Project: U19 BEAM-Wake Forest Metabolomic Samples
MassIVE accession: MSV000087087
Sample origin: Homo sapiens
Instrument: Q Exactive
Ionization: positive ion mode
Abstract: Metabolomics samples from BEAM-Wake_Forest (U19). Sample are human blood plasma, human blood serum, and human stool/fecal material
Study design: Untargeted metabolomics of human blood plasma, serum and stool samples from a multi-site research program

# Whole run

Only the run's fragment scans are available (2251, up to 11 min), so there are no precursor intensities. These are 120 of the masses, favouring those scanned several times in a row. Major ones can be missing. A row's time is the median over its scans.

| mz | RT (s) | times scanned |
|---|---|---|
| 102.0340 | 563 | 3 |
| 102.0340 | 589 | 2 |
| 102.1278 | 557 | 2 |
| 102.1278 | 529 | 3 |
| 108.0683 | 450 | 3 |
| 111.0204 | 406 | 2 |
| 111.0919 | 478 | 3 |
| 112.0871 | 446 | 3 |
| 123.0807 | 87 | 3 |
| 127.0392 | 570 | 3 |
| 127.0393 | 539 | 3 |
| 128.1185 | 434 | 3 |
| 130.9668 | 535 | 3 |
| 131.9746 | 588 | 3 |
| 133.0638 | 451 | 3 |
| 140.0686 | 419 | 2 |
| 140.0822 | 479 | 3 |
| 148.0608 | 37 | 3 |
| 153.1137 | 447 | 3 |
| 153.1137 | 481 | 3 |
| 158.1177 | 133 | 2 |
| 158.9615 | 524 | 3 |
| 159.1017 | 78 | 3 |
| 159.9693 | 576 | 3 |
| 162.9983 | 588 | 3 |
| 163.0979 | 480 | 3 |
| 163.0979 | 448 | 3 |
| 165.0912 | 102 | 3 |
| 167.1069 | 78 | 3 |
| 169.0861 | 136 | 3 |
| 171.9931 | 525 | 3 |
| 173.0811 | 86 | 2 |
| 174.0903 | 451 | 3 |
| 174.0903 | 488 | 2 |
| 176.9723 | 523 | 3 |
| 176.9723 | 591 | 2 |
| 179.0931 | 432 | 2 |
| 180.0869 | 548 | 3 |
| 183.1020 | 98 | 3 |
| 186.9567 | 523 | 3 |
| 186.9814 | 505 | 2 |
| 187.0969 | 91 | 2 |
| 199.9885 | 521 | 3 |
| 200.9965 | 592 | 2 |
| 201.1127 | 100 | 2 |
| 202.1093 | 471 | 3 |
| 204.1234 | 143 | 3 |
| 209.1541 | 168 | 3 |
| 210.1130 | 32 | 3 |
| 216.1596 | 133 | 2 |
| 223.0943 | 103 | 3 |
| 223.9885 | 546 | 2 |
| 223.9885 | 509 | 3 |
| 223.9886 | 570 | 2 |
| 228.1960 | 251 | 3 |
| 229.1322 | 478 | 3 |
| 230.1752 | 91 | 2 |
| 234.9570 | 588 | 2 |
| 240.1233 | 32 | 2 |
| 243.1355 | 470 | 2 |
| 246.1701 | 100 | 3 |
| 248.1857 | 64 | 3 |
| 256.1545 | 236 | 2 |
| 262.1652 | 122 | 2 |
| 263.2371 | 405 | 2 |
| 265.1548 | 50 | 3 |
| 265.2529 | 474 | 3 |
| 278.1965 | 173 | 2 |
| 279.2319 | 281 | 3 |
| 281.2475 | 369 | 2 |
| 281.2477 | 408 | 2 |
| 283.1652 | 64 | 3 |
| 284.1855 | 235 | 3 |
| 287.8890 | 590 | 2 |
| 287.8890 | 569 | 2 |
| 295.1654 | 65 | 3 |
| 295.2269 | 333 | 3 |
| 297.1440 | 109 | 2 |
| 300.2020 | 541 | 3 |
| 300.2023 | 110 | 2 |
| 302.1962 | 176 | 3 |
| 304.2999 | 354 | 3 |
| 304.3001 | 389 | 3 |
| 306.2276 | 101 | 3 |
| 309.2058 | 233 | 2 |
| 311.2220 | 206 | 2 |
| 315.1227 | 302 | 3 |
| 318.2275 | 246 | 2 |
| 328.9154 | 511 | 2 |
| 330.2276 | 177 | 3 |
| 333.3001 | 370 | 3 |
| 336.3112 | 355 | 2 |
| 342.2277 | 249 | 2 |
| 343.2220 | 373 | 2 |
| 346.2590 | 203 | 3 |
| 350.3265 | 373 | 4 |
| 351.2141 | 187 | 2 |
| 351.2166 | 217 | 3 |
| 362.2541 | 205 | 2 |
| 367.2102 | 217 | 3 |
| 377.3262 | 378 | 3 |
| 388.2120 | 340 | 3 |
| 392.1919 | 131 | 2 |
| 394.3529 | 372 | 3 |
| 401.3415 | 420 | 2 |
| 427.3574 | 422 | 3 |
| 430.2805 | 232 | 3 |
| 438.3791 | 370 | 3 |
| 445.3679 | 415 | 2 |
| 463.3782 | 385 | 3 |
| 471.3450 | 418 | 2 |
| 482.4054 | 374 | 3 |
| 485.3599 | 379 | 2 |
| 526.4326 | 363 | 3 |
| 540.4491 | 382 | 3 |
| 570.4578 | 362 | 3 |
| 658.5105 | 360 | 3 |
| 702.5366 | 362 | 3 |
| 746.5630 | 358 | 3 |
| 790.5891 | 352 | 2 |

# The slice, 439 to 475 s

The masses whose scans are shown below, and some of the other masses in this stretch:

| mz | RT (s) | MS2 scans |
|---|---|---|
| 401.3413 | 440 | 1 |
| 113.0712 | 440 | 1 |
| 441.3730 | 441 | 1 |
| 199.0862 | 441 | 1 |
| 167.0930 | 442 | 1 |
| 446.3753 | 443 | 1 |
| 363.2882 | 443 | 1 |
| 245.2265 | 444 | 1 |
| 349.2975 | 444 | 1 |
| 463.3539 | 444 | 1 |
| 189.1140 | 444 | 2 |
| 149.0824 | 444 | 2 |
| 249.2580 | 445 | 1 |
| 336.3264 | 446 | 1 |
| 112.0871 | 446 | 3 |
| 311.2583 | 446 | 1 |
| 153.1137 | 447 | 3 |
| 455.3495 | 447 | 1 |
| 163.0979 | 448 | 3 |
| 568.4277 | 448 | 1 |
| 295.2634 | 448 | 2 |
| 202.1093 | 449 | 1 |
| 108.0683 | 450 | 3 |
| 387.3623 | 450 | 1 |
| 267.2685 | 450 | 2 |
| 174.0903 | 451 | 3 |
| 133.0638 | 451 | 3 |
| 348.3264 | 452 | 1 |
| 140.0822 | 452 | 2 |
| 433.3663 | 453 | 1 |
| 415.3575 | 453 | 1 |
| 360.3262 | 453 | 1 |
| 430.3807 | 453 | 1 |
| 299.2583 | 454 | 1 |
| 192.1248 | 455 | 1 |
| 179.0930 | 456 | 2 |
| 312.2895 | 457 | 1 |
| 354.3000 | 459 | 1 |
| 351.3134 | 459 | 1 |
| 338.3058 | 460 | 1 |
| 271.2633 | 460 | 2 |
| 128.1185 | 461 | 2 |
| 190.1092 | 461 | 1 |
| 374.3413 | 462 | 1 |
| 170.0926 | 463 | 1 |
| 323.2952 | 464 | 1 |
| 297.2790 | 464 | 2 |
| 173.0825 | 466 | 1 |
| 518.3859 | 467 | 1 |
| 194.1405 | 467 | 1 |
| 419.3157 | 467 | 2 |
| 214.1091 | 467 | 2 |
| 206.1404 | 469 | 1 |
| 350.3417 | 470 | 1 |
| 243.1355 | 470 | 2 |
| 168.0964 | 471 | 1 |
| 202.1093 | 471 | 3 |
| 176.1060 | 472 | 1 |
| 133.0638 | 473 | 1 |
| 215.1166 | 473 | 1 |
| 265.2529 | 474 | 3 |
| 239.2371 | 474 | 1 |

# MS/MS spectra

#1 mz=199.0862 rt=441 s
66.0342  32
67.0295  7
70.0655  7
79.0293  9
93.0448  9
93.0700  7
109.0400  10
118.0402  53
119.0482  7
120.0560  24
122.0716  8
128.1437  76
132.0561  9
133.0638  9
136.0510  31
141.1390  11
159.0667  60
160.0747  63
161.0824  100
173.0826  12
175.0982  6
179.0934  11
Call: Low-mass fragments fit 159.0667 C8H7N4+, 132.0561 C7H6N3+, 122.0716 C6H8N3+, 109.0400 C5H5N2O+, 93.0700 C7H9+, 93.0448 C5H5N2+, 79.0293 C4H3N2+, 70.0655 C4H8N+, 67.0295 C3H3N2+, 66.0342 C4H4N+. No confident formula. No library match.

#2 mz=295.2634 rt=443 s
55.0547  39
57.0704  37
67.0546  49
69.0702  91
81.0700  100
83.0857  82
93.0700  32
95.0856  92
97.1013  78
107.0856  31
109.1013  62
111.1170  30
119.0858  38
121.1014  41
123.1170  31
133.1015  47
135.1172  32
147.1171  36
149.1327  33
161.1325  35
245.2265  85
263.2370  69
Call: A weak lead: FA 18:1;O methyl ester, C19H36O3, [M+H-H2O]+. Estimated probability 0.66.
Fragment ions:
  55.0547 C4H7+
  57.0704 C4H9+
  67.0546 C5H7+
  69.0702 C5H9+
  81.0700 C6H9+
  83.0857 C6H11+
  93.0700 C7H9+
  95.0856 C7H11+
  97.1013 C7H13+ (C12H22O2 lost)
  107.0856 C8H11+ (C11H24O2 lost)
  109.1013 C8H13+ (C11H22O2 lost)
  111.1170 C8H15+ (C11H20O2 lost)
  119.0858 C9H11+
  121.1014 C9H13+ (C10H22O2 lost)
  123.1170 C9H15+ (C10H20O2 lost)
  133.1015 C10H13+
  135.1172 C10H15+ (C9H20O2 lost)
  147.1171 C11H15+
  149.1327 C11H17+ (C8H18O2 lost)
  161.1325 C12H17+
  245.2265 C18H29+
  263.2370 C18H31O+ (CH4O lost)

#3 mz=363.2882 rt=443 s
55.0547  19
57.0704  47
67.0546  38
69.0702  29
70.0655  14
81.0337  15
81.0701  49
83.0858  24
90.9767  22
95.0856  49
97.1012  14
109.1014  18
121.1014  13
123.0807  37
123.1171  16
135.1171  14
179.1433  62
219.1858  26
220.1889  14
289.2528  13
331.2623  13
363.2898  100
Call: Precursor loses CH4O to 331.2623. Low-mass fragments fit 135.1171 C10H15+, 123.1171 C9H15+, 123.0807 C8H11O+, 121.1014 C9H13+, 109.1014 C8H13+, 97.1012 C7H13+, 95.0856 C7H11+, 83.0858 C6H11+, 81.0701 C6H9+, 81.0337 C5H5O+, 70.0655 C4H8N+, 69.0702 C5H9+, 67.0546 C5H7+, 57.0704 C4H9+, 55.0547 C4H7+. No confident formula. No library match.

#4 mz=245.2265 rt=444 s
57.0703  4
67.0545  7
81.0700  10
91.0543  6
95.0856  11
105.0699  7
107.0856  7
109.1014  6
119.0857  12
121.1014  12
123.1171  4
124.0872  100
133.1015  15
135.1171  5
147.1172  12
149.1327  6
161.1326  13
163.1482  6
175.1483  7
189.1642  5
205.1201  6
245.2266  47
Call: The ion is C18H29+.

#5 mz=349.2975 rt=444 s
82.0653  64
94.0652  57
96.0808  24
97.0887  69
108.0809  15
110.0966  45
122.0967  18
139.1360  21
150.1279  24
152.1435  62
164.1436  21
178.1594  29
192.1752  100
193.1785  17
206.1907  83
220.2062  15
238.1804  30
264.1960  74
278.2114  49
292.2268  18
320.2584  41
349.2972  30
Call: Low-mass fragments fit 164.1436 C11H18N+, 152.1435 C10H18N+, 150.1279 C10H16N+, 122.0967 C8H12N+, 110.0966 C7H12N+, 108.0809 C7H10N+, 96.0808 C6H10N+, 94.0652 C6H8N+, 82.0653 C5H8N+. No confident formula. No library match.

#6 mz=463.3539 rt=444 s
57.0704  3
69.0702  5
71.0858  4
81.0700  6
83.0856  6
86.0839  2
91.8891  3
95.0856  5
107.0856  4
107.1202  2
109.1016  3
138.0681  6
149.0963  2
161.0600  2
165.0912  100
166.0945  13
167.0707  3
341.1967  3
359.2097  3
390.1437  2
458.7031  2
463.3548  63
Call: Tentatively 11-oxo-alpha-amyrin, CC1CCC2(C)CCC3(C)C(=CC(=O)C4C5(C)CCC(O)C(C)(C)C5CCC43C)C2C1C or a related isomer (C30H48O2, [M+Na]+). Another ion of the same compound would help confirm this. Estimated probability 0.54.
Fragment ions:
  69.0702 C5H9+
  71.0858 C5H11+
  81.0700 C6H9+
  83.0856 C6H11+
  95.0856 C7H11+
  165.0912 C10H13O2+
  463.3548 C30H48NaO2+ (precursor)

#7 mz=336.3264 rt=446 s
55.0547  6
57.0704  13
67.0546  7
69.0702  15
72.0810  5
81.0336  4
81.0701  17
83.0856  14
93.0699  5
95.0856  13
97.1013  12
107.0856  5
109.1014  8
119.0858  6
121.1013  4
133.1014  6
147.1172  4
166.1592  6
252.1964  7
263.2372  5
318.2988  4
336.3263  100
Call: The ion is C22H42NO+. Estimated probability 0.97.
Fragment ions:
  55.0547 C4H7+
  57.0704 C4H9+
  67.0546 C5H7+
  69.0702 C5H9+
  72.0810 C4H10N+
  81.0336 C5H5O+
  81.0701 C6H9+
  83.0856 C6H11+
  93.0699 C7H9+
  95.0856 C7H11+
  97.1013 C7H13+
  107.0856 C8H11+
  109.1014 C8H13+
  119.0858 C9H11+
  121.1013 C9H13+
  133.1014 C10H13+
  147.1172 C11H15+
  166.1592 C11H20N+ (C11H22O lost)
  263.2372 C18H31O+ (C4H11N lost)
  336.3263 C22H42NO+ (precursor)

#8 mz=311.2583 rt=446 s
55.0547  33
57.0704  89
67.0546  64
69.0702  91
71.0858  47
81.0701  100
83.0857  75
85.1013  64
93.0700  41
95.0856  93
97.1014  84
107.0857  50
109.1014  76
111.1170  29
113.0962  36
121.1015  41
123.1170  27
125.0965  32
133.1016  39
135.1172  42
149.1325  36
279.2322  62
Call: A weak lead: MG 16:1, C19H36O4, [M+H-H2O]+. Estimated probability 0.51.
Fragment ions:
  55.0547 C4H7+
  57.0704 C4H9+
  67.0546 C5H7+
  69.0702 C5H9+
  71.0858 C5H11+
  81.0701 C6H9+
  83.0857 C6H11+
  85.1013 C6H13+
  93.0700 C7H9+
  95.0856 C7H11+
  97.1014 C7H13+
  107.0857 C8H11+
  109.1014 C8H13+
  111.1170 C8H15+
  113.0962 C7H13O+ (C12H22O2 lost)
  121.1015 C9H13+ (C10H22O3 lost)
  123.1170 C9H15+ (C10H20O3 lost)
  125.0965 C8H13O+ (C11H22O2 lost)
  133.1016 C10H13+
  135.1172 C10H15+ (C9H20O3 lost)
  149.1325 C11H17+ (C8H18O3 lost)
  279.2322 C18H31O2+ (CH4O lost)

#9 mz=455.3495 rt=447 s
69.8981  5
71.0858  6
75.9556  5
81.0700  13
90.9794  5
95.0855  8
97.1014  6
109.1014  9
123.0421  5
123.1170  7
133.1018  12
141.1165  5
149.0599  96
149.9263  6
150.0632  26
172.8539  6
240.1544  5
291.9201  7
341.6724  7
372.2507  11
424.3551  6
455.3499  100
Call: Best ion formula, uncertain: C28H48NaO3+. Another ion of the same compound would help confirm this. Estimated probability 0.77.
Fragment ions:
  71.0858 C5H11+
  81.0700 C6H9+
  90.9794 C3NaO2+
  95.0855 C7H11+
  97.1014 C7H13+
  109.1014 C8H13+
  123.0421 C5H8NaO2+
  123.1170 C9H15+
  133.1018 C10H13+
  149.0599 C9H9O2+
  455.3499 C28H48NaO3+ (precursor)

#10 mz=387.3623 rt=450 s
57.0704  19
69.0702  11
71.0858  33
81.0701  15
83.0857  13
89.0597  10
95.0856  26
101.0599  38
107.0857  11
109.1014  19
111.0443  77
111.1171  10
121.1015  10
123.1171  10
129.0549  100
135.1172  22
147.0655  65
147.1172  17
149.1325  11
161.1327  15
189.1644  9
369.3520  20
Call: Likely formula C27H46O ([M+H]+, ion C27H47O+). Much of the strong signal is not assigned to this ion.

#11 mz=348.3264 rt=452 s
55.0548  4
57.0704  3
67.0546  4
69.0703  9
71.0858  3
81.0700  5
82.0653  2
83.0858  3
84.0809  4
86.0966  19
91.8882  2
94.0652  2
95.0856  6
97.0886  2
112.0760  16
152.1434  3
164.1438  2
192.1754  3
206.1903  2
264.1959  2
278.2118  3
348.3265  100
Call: Best ion formula, uncertain: C23H42NO+. Estimated probability 0.90.
Fragment ions:
  55.0548 C4H7+
  57.0704 C4H9+
  67.0546 C5H7+
  69.0703 C5H9+
  71.0858 C5H11+
  81.0700 C6H9+
  82.0653 C5H8N+
  83.0858 C6H11+
  84.0809 C5H10N+
  86.0966 C5H12N+
  94.0652 C6H8N+
  95.0856 C7H11+
  112.0760 C6H10NO+
  152.1434 C10H18N+ (C13H24O lost)
  164.1438 C11H18N+ (C12H24O lost)
  192.1754 C13H22N+ (C10H20O lost)
  206.1903 C14H24N+ (C9H18O lost)
  348.3265 C23H42NO+ (precursor)

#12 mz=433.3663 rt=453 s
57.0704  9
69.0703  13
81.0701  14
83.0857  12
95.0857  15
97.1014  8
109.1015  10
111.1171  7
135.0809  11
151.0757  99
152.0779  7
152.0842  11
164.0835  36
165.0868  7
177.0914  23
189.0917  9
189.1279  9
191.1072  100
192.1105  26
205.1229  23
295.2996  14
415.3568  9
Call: Best ion formula, uncertain: C28H49O3+. Estimated probability 0.62.
Fragment ions:
  57.0704 C4H9+
  69.0703 C5H9+
  81.0701 C6H9+
  83.0857 C6H11+
  95.0857 C7H11+
  97.1014 C7H13+
  109.1015 C8H13+
  111.1171 C8H15+
  135.0809 C9H11O+
  151.0757 C9H11O2+
  152.0842 C9H12O2+•
  164.0835 C10H12O2+•
  177.0914 C11H13O2+
  189.0917 C12H13O2+
  189.1279 C13H17O+
  191.1072 C12H15O2+
  205.1229 C13H17O2+
  295.2996 C20H39O+ (C8H10O2 lost)
  415.3568 C28H47O2+ (H2O lost)
Chance of each structure for C28H48O3 [M+H]+:
  13'-Hydroxy-gamma-tocopherol, Cc1c(O)cc2c(c1C)OC(C)(CCCC(C)CCCC(C)CCCC(C)CO)CC2 0.10
  Cc1c(O)cc2c(c1C)OC(C)(CCCC(C)CCCC(C)CCCC(C)C)C(O)C2 (in silico) 0.03
  Cc1cc(O)c(C)c2c1OC(C)(CCCC(C)CCCC(C)CCCC(C)CO)CC2 (in silico) 0.03
  not listed 0.84

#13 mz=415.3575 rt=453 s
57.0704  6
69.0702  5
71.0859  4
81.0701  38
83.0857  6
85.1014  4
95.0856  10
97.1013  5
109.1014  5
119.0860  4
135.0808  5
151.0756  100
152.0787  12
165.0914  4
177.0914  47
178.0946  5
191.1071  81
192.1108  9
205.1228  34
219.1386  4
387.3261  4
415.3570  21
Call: Best ion formula, uncertain: C28H47O2+. A better scan would help confirm this. Estimated probability 0.81.
Fragment ions:
  57.0704 C4H9+
  69.0702 C5H9+
  71.0859 C5H11+
  81.0701 C6H9+
  83.0857 C6H11+
  85.1014 C6H13+
  95.0856 C7H11+
  97.1013 C7H13+
  109.1014 C8H13+
  119.0860 C9H11+
  135.0808 C9H11O+
  151.0756 C9H11O2+
  177.0914 C11H13O2+
  191.1071 C12H15O2+
  205.1228 C13H17O2+
  415.3570 C28H47O2+ (precursor)
Chance of each structure for C28H46O2 [M+H]+:
  CC(=CCCC(C)CCCC1(C)CCc2cc(O)c(C)c(C)c2O1)CCCC(C)C 0.03
  dehydro-gamma-tocopherol, Cc1c(O)cc2c(c1C)OC(C)(CCCC(C)CCCC(C)CCCC(C)C)C=C2 0.03
  CC(=CCCC1(C)CCc2cc(O)c(C)c(C)c2O1)CCCC(C)CCCC(C)C 0.03
  CC(=CCC1=C(C)C(=O)C(C)=CC1=O)CCCC(C)CCCC(C)CCCC(C)C 0.03
  CC(=CCCC1(C)CCc2c(C)c(O)cc(C)c2O1)CCCC(C)CCCC(C)C 0.03
  not listed 0.85

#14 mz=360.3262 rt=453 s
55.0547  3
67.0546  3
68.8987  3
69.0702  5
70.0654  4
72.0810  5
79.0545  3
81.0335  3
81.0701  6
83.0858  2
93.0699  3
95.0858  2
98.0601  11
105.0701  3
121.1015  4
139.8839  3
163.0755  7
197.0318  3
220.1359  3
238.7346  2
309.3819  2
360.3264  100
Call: Likely formula C24H41NO ([M+H]+, ion C24H42NO+). Estimated probability 0.80.
Fragment ions:
  55.0547 C4H7+
  67.0546 C5H7+
  69.0702 C5H9+
  70.0654 C4H8N+
  72.0810 C4H10N+
  79.0545 C6H7+
  81.0335 C5H5O+
  81.0701 C6H9+
  83.0858 C6H11+
  93.0699 C7H9+
  95.0858 C7H11+
  98.0601 C5H8NO+
  105.0701 C8H9+
  121.1015 C9H13+
  360.3264 C24H42NO+ (precursor)

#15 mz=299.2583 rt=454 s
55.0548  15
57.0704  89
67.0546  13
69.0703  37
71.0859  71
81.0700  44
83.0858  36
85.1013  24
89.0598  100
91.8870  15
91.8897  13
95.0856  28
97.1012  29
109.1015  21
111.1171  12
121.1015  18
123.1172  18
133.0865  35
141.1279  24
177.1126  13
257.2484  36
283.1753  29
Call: Likely formula C18H34O3 ([M+H]+, ion C18H35O3+). Estimated probability 0.77.
Fragment ions:
  55.0548 C4H7+
  57.0704 C4H9+
  67.0546 C5H7+
  69.0703 C5H9+
  71.0859 C5H11+
  81.0700 C6H9+
  83.0858 C6H11+
  85.1013 C6H13+
  95.0856 C7H11+
  97.1012 C7H13+
  109.1015 C8H13+ (C10H22O3 lost)
  111.1171 C8H15+ (C10H20O3 lost)
  121.1015 C9H13+
  123.1172 C9H15+ (C9H20O3 lost)
  141.1279 C9H17O+ (C9H18O2 lost)
  257.2484 C16H33O2+ (C2H2O lost)
Chance of each structure for C18H34O3 [M+H]+:
  FA 18:1+1O, CCCCCCCCC1OC1CCCCCCCC(=O)O 0.06
  10-Oxooctadecanoic acid, CCCCCCCCC(=O)CCCCCCCCC(=O)O 0.04
  not listed 0.90

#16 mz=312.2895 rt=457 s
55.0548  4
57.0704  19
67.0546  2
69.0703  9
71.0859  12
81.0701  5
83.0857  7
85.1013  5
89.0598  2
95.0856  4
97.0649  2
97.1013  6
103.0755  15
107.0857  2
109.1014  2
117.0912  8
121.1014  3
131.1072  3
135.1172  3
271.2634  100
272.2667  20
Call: Best ion formula, uncertain: C19H38NO2+. Estimated probability 0.75.
Fragment ions:
  55.0548 C4H7+
  57.0704 C4H9+
  69.0703 C5H9+
  71.0859 C5H11+
  81.0701 C6H9+
  83.0857 C6H11+
  85.1013 C6H13+
  95.0856 C7H11+
  97.1013 C7H13+
  103.0755 C5H11O2+
  117.0912 C6H13O2+ (C13H25N lost)
  271.2634 C17H35O2+ (C2H3N lost)

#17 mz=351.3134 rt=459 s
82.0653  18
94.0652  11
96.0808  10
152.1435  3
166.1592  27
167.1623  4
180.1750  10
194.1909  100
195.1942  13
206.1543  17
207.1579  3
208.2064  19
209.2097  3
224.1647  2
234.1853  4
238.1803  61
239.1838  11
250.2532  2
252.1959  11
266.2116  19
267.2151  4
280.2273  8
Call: Low-mass fragments fit 166.1592 C11H20N+, 96.0808 C6H10N+, 94.0652 C6H8N+, 82.0653 C5H8N+. No confident formula. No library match.

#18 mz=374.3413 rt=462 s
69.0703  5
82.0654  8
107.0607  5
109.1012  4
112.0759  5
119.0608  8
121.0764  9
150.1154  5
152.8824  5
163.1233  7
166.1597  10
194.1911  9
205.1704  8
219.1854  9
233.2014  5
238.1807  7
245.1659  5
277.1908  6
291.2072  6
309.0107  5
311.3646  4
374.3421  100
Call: The ion is C25H44NO+. A better scan would help confirm this.

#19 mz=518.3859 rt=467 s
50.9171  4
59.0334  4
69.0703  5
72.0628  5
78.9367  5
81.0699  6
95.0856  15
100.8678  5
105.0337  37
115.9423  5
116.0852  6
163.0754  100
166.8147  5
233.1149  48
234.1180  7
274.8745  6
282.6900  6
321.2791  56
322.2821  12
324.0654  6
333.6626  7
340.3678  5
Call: Best ion formula, uncertain: C31H52NO5+. Estimated probability 0.68.
Fragment ions:
  69.0703 C5H9+
  81.0699 C6H9+
  95.0856 C7H11+
  105.0337 C7H5O+
  163.0754 C10H11O2+
  321.2791 C21H37O2+ (C10H15NO3 lost)

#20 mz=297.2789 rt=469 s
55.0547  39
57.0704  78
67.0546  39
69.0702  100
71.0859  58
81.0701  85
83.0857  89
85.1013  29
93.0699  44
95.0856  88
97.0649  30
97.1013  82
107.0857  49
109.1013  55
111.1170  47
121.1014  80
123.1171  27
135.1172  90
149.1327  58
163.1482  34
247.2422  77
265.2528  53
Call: A weak lead: FA 18:1 methyl ester, C19H36O2, [M+H]+. Estimated probability 0.65.
Fragment ions:
  55.0547 C4H7+
  57.0704 C4H9+
  67.0546 C5H7+
  69.0702 C5H9+
  71.0859 C5H11+
  81.0701 C6H9+
  83.0857 C6H11+
  85.1013 C6H13+
  93.0699 C7H9+
  95.0856 C7H11+
  97.0649 C6H9O+
  97.1013 C7H13+
  107.0857 C8H11+
  109.1013 C8H13+ (C11H24O2 lost)
  111.1170 C8H15+ (C11H22O2 lost)
  121.1014 C9H13+
  123.1171 C9H15+ (C10H22O2 lost)
  135.1172 C10H15+
  149.1327 C11H17+
  163.1482 C12H19+
  247.2422 C18H31+
  265.2528 C18H33O+ (CH4O lost)

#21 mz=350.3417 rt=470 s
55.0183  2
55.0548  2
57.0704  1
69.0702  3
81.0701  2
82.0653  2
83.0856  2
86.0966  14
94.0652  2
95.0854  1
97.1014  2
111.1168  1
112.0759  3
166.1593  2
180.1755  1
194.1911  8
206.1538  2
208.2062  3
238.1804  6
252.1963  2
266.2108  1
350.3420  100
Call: Best ion formula, uncertain: C23H44NO+. Estimated probability 0.68.
Fragment ions:
  55.0183 C3H3O+
  55.0548 C4H7+
  57.0704 C4H9+
  69.0702 C5H9+
  81.0701 C6H9+
  82.0653 C5H8N+
  83.0856 C6H11+
  86.0966 C5H12N+
  94.0652 C6H8N+
  95.0854 C7H11+
  97.1014 C7H13+
  111.1168 C8H15+
  112.0759 C6H10NO+
  166.1593 C11H20N+ (C12H24O lost)
  180.1755 C12H22N+ (C11H22O lost)
  194.1911 C13H24N+ (C10H20O lost)
  208.2062 C14H26N+ (C9H18O lost)
  350.3420 C23H44NO+ (precursor)
Chance of each structure for C23H43NO [M+H]+:
  N-pent-4-enyloctadec-9-enamide, C=CCCCNC(=O)CCCCCCCC=CCCCCCCCC 0.07
  N-pentan-3-yloctadeca-9,12-dienamide, CCCCCC=CCC=CCCCCCCCC(=O)NC(CC)CC 0.03
  not listed 0.90

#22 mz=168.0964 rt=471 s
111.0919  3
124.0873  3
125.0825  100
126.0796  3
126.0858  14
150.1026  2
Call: Likely formula C7H10N4O ([M+H]+, ion C7H11N4O+). Estimated probability 0.89. Likely class: Organonitrogen compounds. The selected precursor is its M+1 isotope peak.

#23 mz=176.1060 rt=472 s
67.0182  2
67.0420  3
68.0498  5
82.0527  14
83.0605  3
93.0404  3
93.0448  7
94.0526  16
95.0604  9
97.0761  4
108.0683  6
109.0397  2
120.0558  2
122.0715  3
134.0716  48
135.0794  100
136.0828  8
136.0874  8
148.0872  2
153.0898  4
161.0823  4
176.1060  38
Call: Low-mass fragments fit 136.0874 C7H10N3+, 134.0716 C7H8N3+. No confident formula. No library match.

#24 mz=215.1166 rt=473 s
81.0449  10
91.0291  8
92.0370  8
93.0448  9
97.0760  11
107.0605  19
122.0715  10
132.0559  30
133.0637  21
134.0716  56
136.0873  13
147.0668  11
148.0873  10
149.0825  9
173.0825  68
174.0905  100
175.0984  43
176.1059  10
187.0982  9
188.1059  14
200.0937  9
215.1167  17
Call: Precursor loses HCN to 188.1059. Low-mass fragments fit 173.0825 C9H9N4+, 149.0825 C7H9N4+, 148.0873 C8H10N3+, 147.0668 C7H7N4+, 107.0605 C6H7N2+, 97.0760 C5H9N2+, 93.0448 C5H5N2+, 91.0291 C5H3N2+, 81.0449 C4H5N2+. No confident formula. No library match.

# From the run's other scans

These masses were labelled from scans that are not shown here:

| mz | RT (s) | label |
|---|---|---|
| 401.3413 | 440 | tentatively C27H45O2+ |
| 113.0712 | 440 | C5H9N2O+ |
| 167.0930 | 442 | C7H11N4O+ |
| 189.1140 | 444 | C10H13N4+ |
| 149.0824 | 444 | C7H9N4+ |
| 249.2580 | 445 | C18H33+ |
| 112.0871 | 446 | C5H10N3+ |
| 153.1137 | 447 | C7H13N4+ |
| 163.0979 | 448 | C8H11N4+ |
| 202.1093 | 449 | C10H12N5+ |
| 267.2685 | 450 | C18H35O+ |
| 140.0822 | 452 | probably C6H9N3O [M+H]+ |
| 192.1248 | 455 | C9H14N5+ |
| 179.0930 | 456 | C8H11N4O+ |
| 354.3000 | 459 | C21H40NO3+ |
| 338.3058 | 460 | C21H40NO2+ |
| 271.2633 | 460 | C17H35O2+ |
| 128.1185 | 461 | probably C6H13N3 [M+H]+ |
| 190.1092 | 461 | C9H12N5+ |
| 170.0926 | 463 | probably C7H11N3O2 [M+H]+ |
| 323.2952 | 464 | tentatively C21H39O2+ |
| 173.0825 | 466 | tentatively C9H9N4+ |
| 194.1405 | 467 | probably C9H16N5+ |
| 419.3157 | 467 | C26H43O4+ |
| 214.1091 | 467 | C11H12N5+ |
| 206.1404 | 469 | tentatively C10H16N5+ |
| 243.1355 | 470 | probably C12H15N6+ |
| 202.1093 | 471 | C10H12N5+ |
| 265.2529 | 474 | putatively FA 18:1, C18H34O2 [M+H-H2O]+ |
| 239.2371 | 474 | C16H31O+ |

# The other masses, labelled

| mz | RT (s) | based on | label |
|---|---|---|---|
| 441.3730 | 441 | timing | probably [M+H]+ of the molecule that gives 463.3539 (tentatively 11-oxo-alpha-amyrin or an isomer) |
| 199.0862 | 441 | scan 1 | unassigned |
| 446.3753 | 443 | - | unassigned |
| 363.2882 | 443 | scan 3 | unassigned |
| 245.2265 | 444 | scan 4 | probably C18H29+ |
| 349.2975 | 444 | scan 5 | unassigned |
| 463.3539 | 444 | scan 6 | tentatively 11-oxo-alpha-amyrin or an isomer, C30H48O2 [M+Na]+ |
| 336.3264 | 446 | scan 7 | C22H42NO+ |
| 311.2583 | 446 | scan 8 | tentatively MG 16:1, C19H36O4 [M+H-H2O]+ |
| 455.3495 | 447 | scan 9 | tentatively C28H48NaO3+ |
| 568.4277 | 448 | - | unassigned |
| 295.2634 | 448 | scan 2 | tentatively FA 18:1;O methyl ester, C19H36O3 [M+H-H2O]+ |
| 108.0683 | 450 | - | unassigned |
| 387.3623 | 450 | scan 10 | probably C27H46O [M+H]+ (the spectrum may be mixed) |
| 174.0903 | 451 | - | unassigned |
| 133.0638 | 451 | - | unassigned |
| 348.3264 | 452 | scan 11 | tentatively C23H42NO+ |
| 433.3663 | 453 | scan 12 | tentatively C28H49O3+ |
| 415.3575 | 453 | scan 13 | tentatively C28H47O2+ |
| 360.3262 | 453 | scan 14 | probably C24H41NO [M+H]+ |
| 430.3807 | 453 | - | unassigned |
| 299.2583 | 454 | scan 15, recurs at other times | probably C18H34O3 [M+H]+ (perhaps background, or a peak's tail) |
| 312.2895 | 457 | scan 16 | tentatively C19H38NO2+ |
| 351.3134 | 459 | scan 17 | unassigned |
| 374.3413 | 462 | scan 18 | probably C25H44NO+ |
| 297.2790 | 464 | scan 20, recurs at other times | tentatively FA 18:1 methyl ester, C19H36O2 [M+H]+ (perhaps background, or a peak's tail) |
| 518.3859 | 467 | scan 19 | tentatively C31H52NO5+ |
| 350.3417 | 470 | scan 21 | tentatively C23H44NO+ |
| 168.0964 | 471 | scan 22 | perhaps an isotope peak of C7H11N4O+ |
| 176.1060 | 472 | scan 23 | unassigned |
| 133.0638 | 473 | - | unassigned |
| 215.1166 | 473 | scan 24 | unassigned |

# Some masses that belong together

- At 444 s, 2 masses probably come from one molecule, tentatively 11-oxo-alpha-amyrin or an isomer (C30H48O2): 463.3539 [M+Na]+ and 441.3730 [M+H]+.